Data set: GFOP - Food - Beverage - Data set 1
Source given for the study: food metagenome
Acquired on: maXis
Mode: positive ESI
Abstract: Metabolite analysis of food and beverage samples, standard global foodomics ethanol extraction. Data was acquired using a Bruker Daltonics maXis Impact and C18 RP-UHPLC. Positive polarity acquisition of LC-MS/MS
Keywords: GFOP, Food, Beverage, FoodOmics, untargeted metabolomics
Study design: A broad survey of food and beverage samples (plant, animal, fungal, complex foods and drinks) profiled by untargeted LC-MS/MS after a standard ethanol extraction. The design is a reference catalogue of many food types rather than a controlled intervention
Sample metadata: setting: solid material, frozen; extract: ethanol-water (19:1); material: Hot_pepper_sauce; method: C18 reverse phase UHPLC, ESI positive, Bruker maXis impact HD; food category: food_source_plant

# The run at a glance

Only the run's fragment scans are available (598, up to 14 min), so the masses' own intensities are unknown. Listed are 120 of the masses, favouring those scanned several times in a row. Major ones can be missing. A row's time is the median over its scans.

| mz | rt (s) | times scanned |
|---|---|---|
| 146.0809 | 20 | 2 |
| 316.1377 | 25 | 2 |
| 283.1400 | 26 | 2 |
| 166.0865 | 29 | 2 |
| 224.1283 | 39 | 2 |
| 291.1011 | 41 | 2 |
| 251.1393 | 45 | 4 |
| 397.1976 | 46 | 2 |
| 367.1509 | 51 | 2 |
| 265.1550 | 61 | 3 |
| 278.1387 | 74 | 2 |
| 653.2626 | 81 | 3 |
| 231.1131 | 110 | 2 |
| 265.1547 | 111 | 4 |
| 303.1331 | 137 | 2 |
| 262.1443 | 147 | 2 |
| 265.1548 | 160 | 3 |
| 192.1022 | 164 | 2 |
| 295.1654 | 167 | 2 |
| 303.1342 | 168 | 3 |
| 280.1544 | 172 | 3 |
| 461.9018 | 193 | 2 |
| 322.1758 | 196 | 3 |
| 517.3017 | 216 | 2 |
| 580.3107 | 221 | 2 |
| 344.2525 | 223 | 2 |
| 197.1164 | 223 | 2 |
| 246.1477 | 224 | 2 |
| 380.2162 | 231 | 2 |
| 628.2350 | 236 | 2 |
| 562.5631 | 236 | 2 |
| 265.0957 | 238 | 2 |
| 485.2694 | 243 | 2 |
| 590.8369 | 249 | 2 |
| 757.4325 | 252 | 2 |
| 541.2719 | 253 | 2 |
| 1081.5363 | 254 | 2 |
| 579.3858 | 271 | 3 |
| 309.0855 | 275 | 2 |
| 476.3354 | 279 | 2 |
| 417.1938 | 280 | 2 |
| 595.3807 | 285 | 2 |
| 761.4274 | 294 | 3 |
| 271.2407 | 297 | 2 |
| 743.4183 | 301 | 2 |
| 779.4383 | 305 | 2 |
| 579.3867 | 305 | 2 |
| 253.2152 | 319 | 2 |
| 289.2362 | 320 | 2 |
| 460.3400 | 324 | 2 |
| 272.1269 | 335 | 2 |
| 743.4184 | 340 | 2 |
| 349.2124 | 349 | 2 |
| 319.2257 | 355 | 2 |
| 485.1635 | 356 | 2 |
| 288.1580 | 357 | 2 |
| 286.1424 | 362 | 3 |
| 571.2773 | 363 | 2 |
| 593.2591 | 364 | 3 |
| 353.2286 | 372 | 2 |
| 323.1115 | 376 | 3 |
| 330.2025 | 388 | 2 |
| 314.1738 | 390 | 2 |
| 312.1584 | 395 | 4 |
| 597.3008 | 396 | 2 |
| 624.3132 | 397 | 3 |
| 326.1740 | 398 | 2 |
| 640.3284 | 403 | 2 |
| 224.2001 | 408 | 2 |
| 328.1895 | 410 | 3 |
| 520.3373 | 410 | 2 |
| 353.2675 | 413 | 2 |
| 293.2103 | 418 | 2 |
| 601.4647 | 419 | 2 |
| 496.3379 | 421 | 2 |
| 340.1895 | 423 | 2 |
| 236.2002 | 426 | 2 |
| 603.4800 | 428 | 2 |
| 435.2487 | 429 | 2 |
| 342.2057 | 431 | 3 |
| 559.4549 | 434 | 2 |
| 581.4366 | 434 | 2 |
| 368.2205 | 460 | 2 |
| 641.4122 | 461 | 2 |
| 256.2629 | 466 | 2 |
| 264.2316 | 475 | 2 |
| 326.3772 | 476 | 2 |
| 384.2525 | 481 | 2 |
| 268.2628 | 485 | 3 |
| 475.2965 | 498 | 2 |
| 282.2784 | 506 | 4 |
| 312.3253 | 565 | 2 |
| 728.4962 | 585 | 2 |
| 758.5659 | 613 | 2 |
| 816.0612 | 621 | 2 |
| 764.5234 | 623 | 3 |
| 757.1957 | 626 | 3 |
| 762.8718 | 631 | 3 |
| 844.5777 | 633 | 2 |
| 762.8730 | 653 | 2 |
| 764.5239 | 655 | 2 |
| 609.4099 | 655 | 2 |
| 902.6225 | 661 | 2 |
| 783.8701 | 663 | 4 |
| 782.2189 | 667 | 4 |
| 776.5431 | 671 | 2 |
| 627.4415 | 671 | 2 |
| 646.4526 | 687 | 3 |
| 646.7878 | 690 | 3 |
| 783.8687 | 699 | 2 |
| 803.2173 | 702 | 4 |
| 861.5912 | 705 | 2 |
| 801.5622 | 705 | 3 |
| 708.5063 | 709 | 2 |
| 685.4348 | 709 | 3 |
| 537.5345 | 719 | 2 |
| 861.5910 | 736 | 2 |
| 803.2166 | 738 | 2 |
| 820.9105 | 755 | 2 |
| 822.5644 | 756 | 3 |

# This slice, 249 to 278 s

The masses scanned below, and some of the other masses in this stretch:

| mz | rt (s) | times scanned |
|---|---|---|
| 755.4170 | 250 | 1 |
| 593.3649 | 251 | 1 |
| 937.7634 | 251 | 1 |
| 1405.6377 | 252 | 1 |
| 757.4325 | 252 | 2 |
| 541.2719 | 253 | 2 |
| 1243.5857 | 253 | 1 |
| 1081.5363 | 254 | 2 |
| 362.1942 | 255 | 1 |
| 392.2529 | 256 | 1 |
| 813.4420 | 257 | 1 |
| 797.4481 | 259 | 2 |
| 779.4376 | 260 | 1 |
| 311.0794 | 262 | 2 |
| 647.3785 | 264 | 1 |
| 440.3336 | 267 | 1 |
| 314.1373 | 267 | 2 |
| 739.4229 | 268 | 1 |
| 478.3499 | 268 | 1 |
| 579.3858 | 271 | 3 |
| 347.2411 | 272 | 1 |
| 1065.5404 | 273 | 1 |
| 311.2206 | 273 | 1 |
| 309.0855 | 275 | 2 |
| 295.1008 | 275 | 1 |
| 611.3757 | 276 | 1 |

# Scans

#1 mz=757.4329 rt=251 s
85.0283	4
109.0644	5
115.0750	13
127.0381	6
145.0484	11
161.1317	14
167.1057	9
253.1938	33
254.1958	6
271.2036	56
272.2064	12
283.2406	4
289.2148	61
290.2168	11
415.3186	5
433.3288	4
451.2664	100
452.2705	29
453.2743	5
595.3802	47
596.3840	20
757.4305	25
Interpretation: The ion is C39H65O14+. Likely class: Steroids and steroid derivatives.
Peak assignments:
  757.4305 C39H65O14+ (precursor)
  595.3802 C33H55O9+ (loss of C6H10O5)
  451.2664 C25H39O7+
  433.3288 C27H45O4+
  415.3186 C27H43O3+
  289.2148 C19H29O2+
  271.2036 C19H27O+
  253.1938 C19H25+
  167.1057 C10H15O2+
  161.1317 C12H17+
  145.0484 C6H9O4+
  127.0381 C6H7O3+
  115.0750 C6H11O2+
  109.0644 C7H9O+
  85.0283 C4H5O2+

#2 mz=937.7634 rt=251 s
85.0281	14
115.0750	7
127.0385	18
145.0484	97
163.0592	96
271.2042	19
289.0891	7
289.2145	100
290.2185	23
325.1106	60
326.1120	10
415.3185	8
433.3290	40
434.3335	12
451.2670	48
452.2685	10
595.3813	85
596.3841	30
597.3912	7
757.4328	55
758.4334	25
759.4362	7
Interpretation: Fragments with one fitting formula: 85.0281 C4H5O2+. Formula: undetermined. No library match.

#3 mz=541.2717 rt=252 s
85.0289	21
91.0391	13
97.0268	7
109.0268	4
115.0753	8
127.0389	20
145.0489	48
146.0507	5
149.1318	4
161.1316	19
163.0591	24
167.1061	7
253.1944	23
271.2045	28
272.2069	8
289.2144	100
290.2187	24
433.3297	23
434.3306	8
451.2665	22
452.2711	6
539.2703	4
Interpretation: Fragments with one fitting formula: 161.1316 C12H17+, 127.0389 C6H7O3+, 115.0753 C6H11O2+, 91.0391 C3H7O3+, 85.0289 C4H5O2+. Formula: undetermined. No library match.

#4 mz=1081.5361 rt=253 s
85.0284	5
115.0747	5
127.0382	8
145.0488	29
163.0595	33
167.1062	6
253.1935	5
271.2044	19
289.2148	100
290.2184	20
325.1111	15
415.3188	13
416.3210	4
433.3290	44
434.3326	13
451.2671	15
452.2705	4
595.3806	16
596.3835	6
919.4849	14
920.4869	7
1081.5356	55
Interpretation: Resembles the [M+H-H2O]+ spectrum of Tomatoside A (CC(CCC1(O)OC2CC3C4CCC5CC(OC6OC(CO)C(OC7OC(CO)C(O)C(O)C7OC7OC(CO)C(O)C(O)C7O)C(O)C6O)CCC5(C)C4CCC3(C)C2C1C)COC1OC(CO)C(O)C(O)C1O, m/z 1065.5476); the precursor differs by +O. 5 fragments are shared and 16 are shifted. Ion formula C51H85O24+. Most simply an extra oxygen (hydroxylated or oxidized form), position undetermined. The formula is firmer than the structure.
Peak assignments:
  1081.5356 C51H85O24+ (precursor)
  595.3806 C33H55O9+
  433.3290 C27H45O4+
  415.3188 C27H43O3+
  289.2148 C19H29O2+
  271.2044 C19H27O+
  167.1062 C10H15O2+
  163.0595 C6H11O5+
  145.0488 C6H9O4+
  115.0747 C6H11O2+

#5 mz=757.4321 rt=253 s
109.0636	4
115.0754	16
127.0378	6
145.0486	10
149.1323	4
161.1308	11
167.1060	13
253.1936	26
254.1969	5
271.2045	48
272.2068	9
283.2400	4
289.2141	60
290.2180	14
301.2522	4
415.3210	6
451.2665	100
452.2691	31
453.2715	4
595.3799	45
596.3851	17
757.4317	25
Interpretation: The ion is C39H65O14+. Likely class: Steroids and steroid derivatives.
Peak assignments:
  757.4317 C39H65O14+ (precursor)
  595.3799 C33H55O9+ (loss of C6H10O5)
  451.2665 C25H39O7+
  415.3210 C27H43O3+
  289.2141 C19H29O2+
  283.2400 C21H31+
  271.2045 C19H27O+
  253.1936 C19H25+
  167.1060 C10H15O2+
  145.0486 C6H9O4+
  127.0378 C6H7O3+
  115.0754 C6H11O2+

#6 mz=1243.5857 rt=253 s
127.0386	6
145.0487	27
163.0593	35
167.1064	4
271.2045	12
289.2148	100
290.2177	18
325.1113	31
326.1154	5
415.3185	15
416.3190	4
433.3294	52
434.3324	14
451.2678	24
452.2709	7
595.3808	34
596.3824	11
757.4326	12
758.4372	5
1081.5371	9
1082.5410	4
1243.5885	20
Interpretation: Tentatively CC1CCC2(OC1)OC1CC3C4CCC5CC(OC6OC(CO)C(O)C(OC7OC(CO)C(OC8OC(CO)C(O)C(OC9OC(CO)C(O)C(O)C9O)C8OC8OC(CO)C(O)C(O)C8O)C(O)C7O)C6O)C(O)CC5(C)C4CCC3(C)C1C2C or a related isomer (C57H94O29, [M+H]+).
Peak assignments:
  1243.5885 C57H95O29+ (precursor)
  1081.5371 C51H85O24+ (loss of C6H10O5)
  757.4326 C39H65O14+
  451.2678 C25H39O7+
  433.3294 C27H45O4+
  415.3185 C27H43O3+
  325.1113 C12H21O10+
  289.2148 C19H29O2+
  271.2045 C19H27O+
  167.1064 C10H15O2+
  163.0593 C6H11O5+
  145.0487 C6H9O4+
  127.0386 C6H7O3+

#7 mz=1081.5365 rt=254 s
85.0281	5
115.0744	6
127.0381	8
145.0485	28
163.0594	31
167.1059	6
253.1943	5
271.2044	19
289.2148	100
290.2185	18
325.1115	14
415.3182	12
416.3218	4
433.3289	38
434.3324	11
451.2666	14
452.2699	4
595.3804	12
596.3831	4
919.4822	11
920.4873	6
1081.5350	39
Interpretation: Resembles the [M+H-H2O]+ spectrum of Tomatoside A (CC(CCC1(O)OC2CC3C4CCC5CC(OC6OC(CO)C(OC7OC(CO)C(O)C(O)C7OC7OC(CO)C(O)C(O)C7O)C(O)C6O)CCC5(C)C4CCC3(C)C2C1C)COC1OC(CO)C(O)C(O)C1O, m/z 1065.5476); the precursor differs by +O. 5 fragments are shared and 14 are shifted. Ion formula C51H85O24+. Treat the relationship as a lead only.
Peak assignments:
  1081.5350 C51H85O24+ (precursor)
  595.3804 C33H55O9+
  433.3289 C27H45O4+
  415.3182 C27H43O3+
  325.1115 C12H21O10+
  289.2148 C19H29O2+
  271.2044 C19H27O+
  167.1059 C10H15O2+
  163.0594 C6H11O5+
  145.0485 C6H9O4+
  115.0744 C6H11O2+

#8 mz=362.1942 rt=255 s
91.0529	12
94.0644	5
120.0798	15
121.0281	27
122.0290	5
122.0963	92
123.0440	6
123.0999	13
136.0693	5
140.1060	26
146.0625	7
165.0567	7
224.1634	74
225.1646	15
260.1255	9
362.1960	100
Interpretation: C20H28NO5+; most likely C20H27NO5 as [M+H]+. No structure assigned.
Peak assignments:
  362.1960 C20H28NO5+ (precursor)
  224.1634 C13H22NO2+ (loss of C7H6O3)
  140.1060 C8H14NO+
  123.0440 C7H7O2+
  122.0963 C8H12N+
  121.0281 C7H5O2+
  120.0798 C8H10N+
  94.0644 C6H8N+

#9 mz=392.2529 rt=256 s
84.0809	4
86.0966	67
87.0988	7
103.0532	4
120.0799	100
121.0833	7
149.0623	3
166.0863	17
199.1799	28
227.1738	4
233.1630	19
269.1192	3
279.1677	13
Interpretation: C21H34N3O4+; most likely C21H33N3O4 as [M+H]+. No structure assigned.
Ranked candidates for C21H33N3O4 [M+H]+:
  0.23 Leu-Leu-Phe, CC(C)CC(N)C(=O)NC(CC(C)C)C(=O)NC(Cc1ccccc1)C(=O)O
  0.04 Ile-Leu-Phe, CCC(C)C(N)C(=O)NC(CC(C)C)C(=O)NC(Cc1ccccc1)C(=O)O
  0.03 Leu-Ile-Phe, CCC(C)C(NC(=O)C(N)CC(C)C)C(=O)NC(Cc1ccccc1)C(=O)O
  0.70 not listed
Peak assignments:
  233.1630 C14H21N2O+ (loss of C7H13NO3)
  199.1799 C11H23N2O+ (loss of C10H11NO3)
  166.0863 C9H12NO2+
  120.0799 C8H10N+
  103.0532 C8H7+
  86.0966 C5H12N+

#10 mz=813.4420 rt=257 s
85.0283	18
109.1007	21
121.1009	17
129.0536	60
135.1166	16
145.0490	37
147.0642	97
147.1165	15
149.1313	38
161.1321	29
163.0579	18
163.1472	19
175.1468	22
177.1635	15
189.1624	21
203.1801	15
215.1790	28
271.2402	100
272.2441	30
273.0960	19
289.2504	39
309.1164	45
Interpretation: Fragments with one fitting formula: 163.1472 C12H19+, 161.1321 C12H17+, 149.1313 C11H17+, 147.1165 C11H15+, 135.1166 C10H15+, 121.1009 C9H13+, 109.1007 C8H13+, 85.0283 C4H5O2+. Formula: undetermined. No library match.

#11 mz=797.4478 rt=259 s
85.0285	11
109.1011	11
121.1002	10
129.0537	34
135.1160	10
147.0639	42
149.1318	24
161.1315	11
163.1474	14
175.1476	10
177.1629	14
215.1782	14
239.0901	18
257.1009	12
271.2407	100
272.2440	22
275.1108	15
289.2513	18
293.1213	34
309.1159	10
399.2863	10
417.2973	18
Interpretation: Fragments with one fitting formula: 163.1474 C12H19+, 161.1315 C12H17+, 149.1318 C11H17+, 135.1160 C10H15+, 121.1002 C9H13+, 109.1011 C8H13+, 85.0285 C4H5O2+. Formula: undetermined. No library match.

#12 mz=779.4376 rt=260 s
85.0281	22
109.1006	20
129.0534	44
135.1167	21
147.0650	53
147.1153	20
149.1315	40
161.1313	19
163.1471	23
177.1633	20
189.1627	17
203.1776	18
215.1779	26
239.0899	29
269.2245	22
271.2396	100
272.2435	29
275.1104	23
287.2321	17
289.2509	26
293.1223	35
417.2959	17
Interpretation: Fragments with one fitting formula: 163.1471 C12H19+, 161.1313 C12H17+, 149.1315 C11H17+, 135.1167 C10H15+, 109.1006 C8H13+, 85.0281 C4H5O2+. Formula: undetermined. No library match.

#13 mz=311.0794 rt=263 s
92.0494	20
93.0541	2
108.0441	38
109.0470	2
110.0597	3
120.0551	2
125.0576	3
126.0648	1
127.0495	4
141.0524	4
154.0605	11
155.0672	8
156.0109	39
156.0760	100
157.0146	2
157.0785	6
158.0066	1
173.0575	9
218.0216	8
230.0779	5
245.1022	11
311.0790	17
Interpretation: [M+H]+ of C12H14N4O4S, probably Sulfadimethoxine, COc1cc(NS(=O)(=O)c2ccc(N)cc2)nc(OC)n1.
Ranked candidates for C12H14N4O4S [M+H]+:
  0.79 Sulfadimethoxine, COc1cc(NS(=O)(=O)c2ccc(N)cc2)nc(OC)n1
  0.09 sulphamoprine, COc1cc(OC)nc(NS(=O)(=O)c2ccc(N)cc2)n1
  0.05 Sulfadoxine, COc1ncnc(NS(=O)(=O)c2ccc(N)cc2)c1OC
  0.07 not listed
Peak assignments:
  311.0790 C12H15N4O4S+ (precursor)
  245.1022 C12H13N4O2+ (loss of H2O2S)
  218.0216 C6H8N3O4S+ (*S(=O)(=O)Nc1cc(OC)nc(OC)n1)
  156.0760 C6H10N3O2+ (*Nc1cc(OC)nc(OC)n1)
  156.0109 C6H6NO2S+ (*S(=O)(=O)c1ccc(N)cc1)
  154.0605 C6H8N3O2+ (*Nc1cc(OC)nc(OC)n1)
  108.0441 C6H6NO+
  92.0494 C6H6N+ (*c1ccc(N)cc1)

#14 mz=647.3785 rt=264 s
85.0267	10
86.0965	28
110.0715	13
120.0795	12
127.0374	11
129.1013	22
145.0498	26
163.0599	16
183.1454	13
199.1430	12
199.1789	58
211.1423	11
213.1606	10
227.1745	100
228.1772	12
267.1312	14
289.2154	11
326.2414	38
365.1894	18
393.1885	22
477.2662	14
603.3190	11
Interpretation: Fragments with one fitting formula: 120.0795 C8H10N+, 86.0965 C5H12N+. Commonly read as 86.0965 (leucine or isoleucine immonium), though other structures fit. Formula: undetermined. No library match.

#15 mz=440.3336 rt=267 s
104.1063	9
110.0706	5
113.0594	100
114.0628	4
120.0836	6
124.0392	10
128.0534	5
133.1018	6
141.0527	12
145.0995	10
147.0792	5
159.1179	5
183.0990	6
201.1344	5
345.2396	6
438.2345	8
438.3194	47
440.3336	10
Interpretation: Fragments with one fitting formula: 124.0392 C6H6NO2+, 110.0706 C5H8N3+, 104.1063 C5H14NO+. Formula: undetermined. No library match.

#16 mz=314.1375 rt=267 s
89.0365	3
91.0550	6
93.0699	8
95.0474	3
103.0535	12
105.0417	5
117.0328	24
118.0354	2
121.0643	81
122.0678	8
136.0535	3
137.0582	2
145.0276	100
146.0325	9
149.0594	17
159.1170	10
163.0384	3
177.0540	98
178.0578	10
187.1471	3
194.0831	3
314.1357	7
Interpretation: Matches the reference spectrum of feruloyltyramine. Formula C18H19NO4, ion [M+H]+, structure COc1cc(C=CC(O)=NCCc2ccc(O)cc2)ccc1O.
Peak assignments:
  314.1357 C18H20NO4+ (precursor)
  177.0540 C10H9O3+ (loss of C8H11NO)
  163.0384 C9H7O3+ (loss of C9H13NO)
  149.0594 C9H9O2+ (*C=Cc1ccc(O)c(OC)c1)
  145.0276 C9H5O2+ (loss of C9H15NO2)
  121.0643 C8H9O+ (*CCc1ccc(O)cc1)
  117.0328 C8H5O+ (loss of C10H15NO3)
  103.0535 C8H7+
  93.0699 C7H9+

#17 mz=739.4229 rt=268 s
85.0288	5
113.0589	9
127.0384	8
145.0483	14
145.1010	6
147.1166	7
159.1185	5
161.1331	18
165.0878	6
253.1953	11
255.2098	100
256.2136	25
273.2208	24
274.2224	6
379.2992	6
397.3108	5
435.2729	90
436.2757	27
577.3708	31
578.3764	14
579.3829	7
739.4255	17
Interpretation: Tentative composition C39H63O13+.
Peak assignments:
  739.4255 C39H63O13+ (precursor)
  577.3708 C33H53O8+ (loss of C6H10O5)
  435.2729 C25H39O6+
  397.3108 C27H41O2+
  379.2992 C27H39O+
  273.2208 C19H29O+
  255.2098 C19H27+
  253.1953 C19H25+
  147.1166 C11H15+
  145.1010 C11H13+
  145.0483 C6H9O4+
  127.0384 C6H7O3+
  113.0589 C6H9O2+
  85.0288 C4H5O2+

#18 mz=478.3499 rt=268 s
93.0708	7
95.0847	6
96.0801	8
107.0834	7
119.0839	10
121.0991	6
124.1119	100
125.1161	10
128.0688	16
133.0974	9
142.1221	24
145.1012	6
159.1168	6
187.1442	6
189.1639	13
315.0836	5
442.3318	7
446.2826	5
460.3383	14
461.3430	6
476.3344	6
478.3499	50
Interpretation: Tentative composition C28H48NO5+.
Peak assignments:
  478.3499 C28H48NO5+ (precursor)
  460.3383 C28H46NO4+ (loss of H2O)
  442.3318 C28H44NO3+ (loss of 2 H2O)
  189.1639 C14H21+
  159.1168 C12H15+
  145.1012 C11H13+
  142.1221 C8H16NO+
  124.1119 C8H14N+
  96.0801 C6H10N+
  95.0847 C7H11+

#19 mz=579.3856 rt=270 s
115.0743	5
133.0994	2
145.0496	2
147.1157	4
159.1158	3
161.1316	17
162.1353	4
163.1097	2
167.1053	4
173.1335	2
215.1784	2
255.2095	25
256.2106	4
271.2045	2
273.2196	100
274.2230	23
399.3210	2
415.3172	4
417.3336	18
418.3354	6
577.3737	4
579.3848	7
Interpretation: [M+H]+ of C33H54O8; probably Timosaponin a1, CC1CCC2(OC1)OC1CC3C4CCC5CC(OC6OC(CO)C(O)C(O)C6O)CCC5(C)C4CCC3(C)C1C2C or a near isomer.
Ranked candidates:
  0.20 Timosaponin a1, CC1CCC2(OC1)OC1CC3C4CCC5CC(OC6OC(CO)C(O)C(O)C6O)CCC5(C)C4CCC3(C)C1C2C as [M+H]+
  0.07 Asparagoside B, CC(CCC1(O)OC2CC3C4CCC5CC(O)CCC5(C)C4CCC3(C)C2C1C)COC1OC(CO)C(O)C(O)C1O as [M+H-H2O]+
  0.73 not listed
Peak assignments:
  579.3848 C33H55O8+ (precursor)
  417.3336 C27H45O3+ (loss of C6H10O5)
  415.3172 C27H43O3+ (loss of C6H12O5)
  273.2196 C19H29O+
  255.2095 C19H27+
  161.1316 C12H17+
  115.0743 C6H11O2+

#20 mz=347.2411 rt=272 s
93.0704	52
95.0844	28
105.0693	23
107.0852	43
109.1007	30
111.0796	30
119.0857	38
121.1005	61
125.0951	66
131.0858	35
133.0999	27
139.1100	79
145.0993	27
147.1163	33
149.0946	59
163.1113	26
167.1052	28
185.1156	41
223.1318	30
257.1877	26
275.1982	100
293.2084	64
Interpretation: Tentatively the lipid FA 18:1;O4 (C18H34O6, [M+H]+).
Peak assignments:
  275.1982 C18H27O2+
  185.1156 C10H17O3+ (loss of C8H18O3)
  167.1052 C10H15O2+
  163.1113 C11H15O+
  147.1163 C11H15+
  133.0999 C10H13+
  131.0858 C10H11+
  125.0951 C8H13O+
  121.1005 C9H13+
  119.0857 C9H11+
  111.0796 C7H11O+
  109.1007 C8H13+
  107.0852 C8H11+
  105.0693 C8H9+
  95.0844 C7H11+
  93.0704 C7H9+

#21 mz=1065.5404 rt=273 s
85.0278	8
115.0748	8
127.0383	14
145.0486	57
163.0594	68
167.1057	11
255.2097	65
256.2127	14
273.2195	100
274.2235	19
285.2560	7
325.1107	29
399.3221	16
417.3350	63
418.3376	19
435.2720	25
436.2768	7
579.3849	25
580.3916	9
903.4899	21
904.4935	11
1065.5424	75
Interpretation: The ion is C51H85O23+.
Peak assignments:
  1065.5424 C51H85O23+ (precursor)
  903.4899 C45H75O18+ (loss of C6H10O5)
  435.2720 C25H39O6+
  417.3350 C27H45O3+
  325.1107 C12H21O10+
  285.2560 C21H33+
  273.2195 C19H29O+
  255.2097 C19H27+
  167.1057 C10H15O2+
  163.0594 C6H11O5+
  145.0486 C6H9O4+
  127.0383 C6H7O3+
  115.0748 C6H11O2+
  85.0278 C4H5O2+

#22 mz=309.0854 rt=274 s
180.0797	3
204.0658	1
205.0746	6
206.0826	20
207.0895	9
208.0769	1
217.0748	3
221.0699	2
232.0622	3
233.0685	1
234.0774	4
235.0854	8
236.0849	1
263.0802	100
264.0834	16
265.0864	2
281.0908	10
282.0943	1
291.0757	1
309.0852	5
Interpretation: [M+H]+ of C17H12N2O4, probably Flazin, O=C(O)c1cc2c([nH]c3ccccc32)c(-c2ccc(CO)o2)n1.
Ranked candidates for C17H12N2O4 [M+H]+:
  0.81 Flazin, O=C(O)c1cc2c([nH]c3ccccc32)c(-c2ccc(CO)o2)n1
  0.19 not listed
Peak assignments:
  309.0852 C17H13N2O4+ (precursor)
  281.0908 C16H13N2O3+ (loss of CO)
  263.0802 C16H11N2O2+ (loss of CH2O2)
  235.0854 C15H11N2O+ (loss of C2H2O3)
  206.0826 C14H10N2+•
  205.0746 C14H9N2+ (loss of C3H4O4)

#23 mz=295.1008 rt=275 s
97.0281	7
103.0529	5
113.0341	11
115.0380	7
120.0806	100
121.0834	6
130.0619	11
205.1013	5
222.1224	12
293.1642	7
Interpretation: Fragments with one fitting formula: 115.0380 C5H7O3+, 113.0341 C4H5N2O2+. Formula: undetermined. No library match.

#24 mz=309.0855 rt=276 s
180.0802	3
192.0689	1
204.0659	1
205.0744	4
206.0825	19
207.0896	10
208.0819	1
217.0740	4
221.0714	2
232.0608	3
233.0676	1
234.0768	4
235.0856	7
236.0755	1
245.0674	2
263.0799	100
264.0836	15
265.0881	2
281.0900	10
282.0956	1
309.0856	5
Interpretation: [M+H]+ of C17H12N2O4, probably Flazin, O=C(O)c1cc2c([nH]c3ccccc32)c(-c2ccc(CO)o2)n1. Likely class: Harmala alkaloids.
Ranked candidates for C17H12N2O4 [M+H]+:
  0.81 Flazin, O=C(O)c1cc2c([nH]c3ccccc32)c(-c2ccc(CO)o2)n1
  0.19 not listed
Peak assignments:
  309.0856 C17H13N2O4+ (precursor)
  281.0900 C16H13N2O3+ (loss of CO)
  263.0799 C16H11N2O2+ (loss of CH2O2)
  235.0856 C15H11N2O+ (loss of C2H2O3)
  206.0825 C14H10N2+•
  205.0744 C14H9N2+ (loss of C3H4O4)

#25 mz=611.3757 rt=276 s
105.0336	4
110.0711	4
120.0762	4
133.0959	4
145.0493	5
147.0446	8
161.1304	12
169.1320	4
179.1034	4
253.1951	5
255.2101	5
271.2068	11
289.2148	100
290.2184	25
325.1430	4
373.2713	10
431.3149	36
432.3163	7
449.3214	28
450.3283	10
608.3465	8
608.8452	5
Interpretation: C33H55O10+; most likely C33H54O10 as [M+H]+. No structure assigned.
Peak assignments:
  431.3149 C27H43O4+ (loss of C6H12O6)
  373.2713 C24H37O3+
  289.2148 C19H29O2+
  255.2101 C19H27+
  253.1951 C19H25+
  145.0493 C6H9O4+

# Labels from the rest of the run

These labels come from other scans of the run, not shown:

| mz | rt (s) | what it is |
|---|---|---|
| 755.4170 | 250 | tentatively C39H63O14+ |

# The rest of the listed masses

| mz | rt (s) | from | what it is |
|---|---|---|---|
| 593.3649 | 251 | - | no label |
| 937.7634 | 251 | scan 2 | no label |
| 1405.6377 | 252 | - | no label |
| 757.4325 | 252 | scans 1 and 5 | C39H65O14+ |
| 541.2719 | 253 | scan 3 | no label |
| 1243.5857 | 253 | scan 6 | tentatively CC1CCC2(OC1)OC1CC3C4CCC5CC(OC6OC(CO)C(O)C(OC7OC(CO)C(OC8OC(CO)C(O)C(OC9OC(CO)C(O)C(O)C9O)C8OC8OC(CO)C(O)C(O)C8O)C(O)C7O)C6O)C(O)CC5(C)C4CCC3(C)C1C2C or an isomer, C57H94O29 [M+H]+ |
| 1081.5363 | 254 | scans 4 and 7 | C51H85O24+ |
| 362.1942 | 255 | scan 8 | probably C20H27NO5 [M+H]+ |
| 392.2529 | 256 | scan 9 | probably C21H33N3O4 [M+H]+ |
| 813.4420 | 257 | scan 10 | no label |
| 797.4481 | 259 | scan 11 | no label |
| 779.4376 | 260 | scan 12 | no label |
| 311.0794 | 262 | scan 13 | likely Sulfadimethoxine, C12H14N4O4S [M+H]+, often an added standard |
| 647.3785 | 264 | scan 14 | no label |
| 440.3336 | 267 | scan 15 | no label |
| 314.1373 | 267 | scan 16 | putatively feruloyltyramine, C18H19NO4 [M+H]+ |
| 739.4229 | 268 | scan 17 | tentatively C39H63O13+ |
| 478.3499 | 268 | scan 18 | tentatively C28H48NO5+ |
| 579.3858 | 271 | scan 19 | likely Timosaponin a1 or an isomer, C33H54O8 [M+H]+ |
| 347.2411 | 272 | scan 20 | tentatively FA 18:1;O4, C18H34O6 [M+H]+ |
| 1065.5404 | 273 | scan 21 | C51H85O23+ |
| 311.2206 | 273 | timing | probably [M+H-2H2O]+ of the molecule that gives 347.2411 (tentatively FA 18:1;O4) |
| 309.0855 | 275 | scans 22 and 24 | likely Flazin, C17H12N2O4 [M+H]+ |
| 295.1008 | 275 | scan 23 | no label |
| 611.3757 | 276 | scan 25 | probably C33H54O10 [M+H]+ |

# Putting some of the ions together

- At 272 s, 2 masses probably come from one molecule, tentatively FA 18:1;O4 (C18H34O6): 347.2411 [M+H]+ and 311.2206 [M+H-2H2O]+.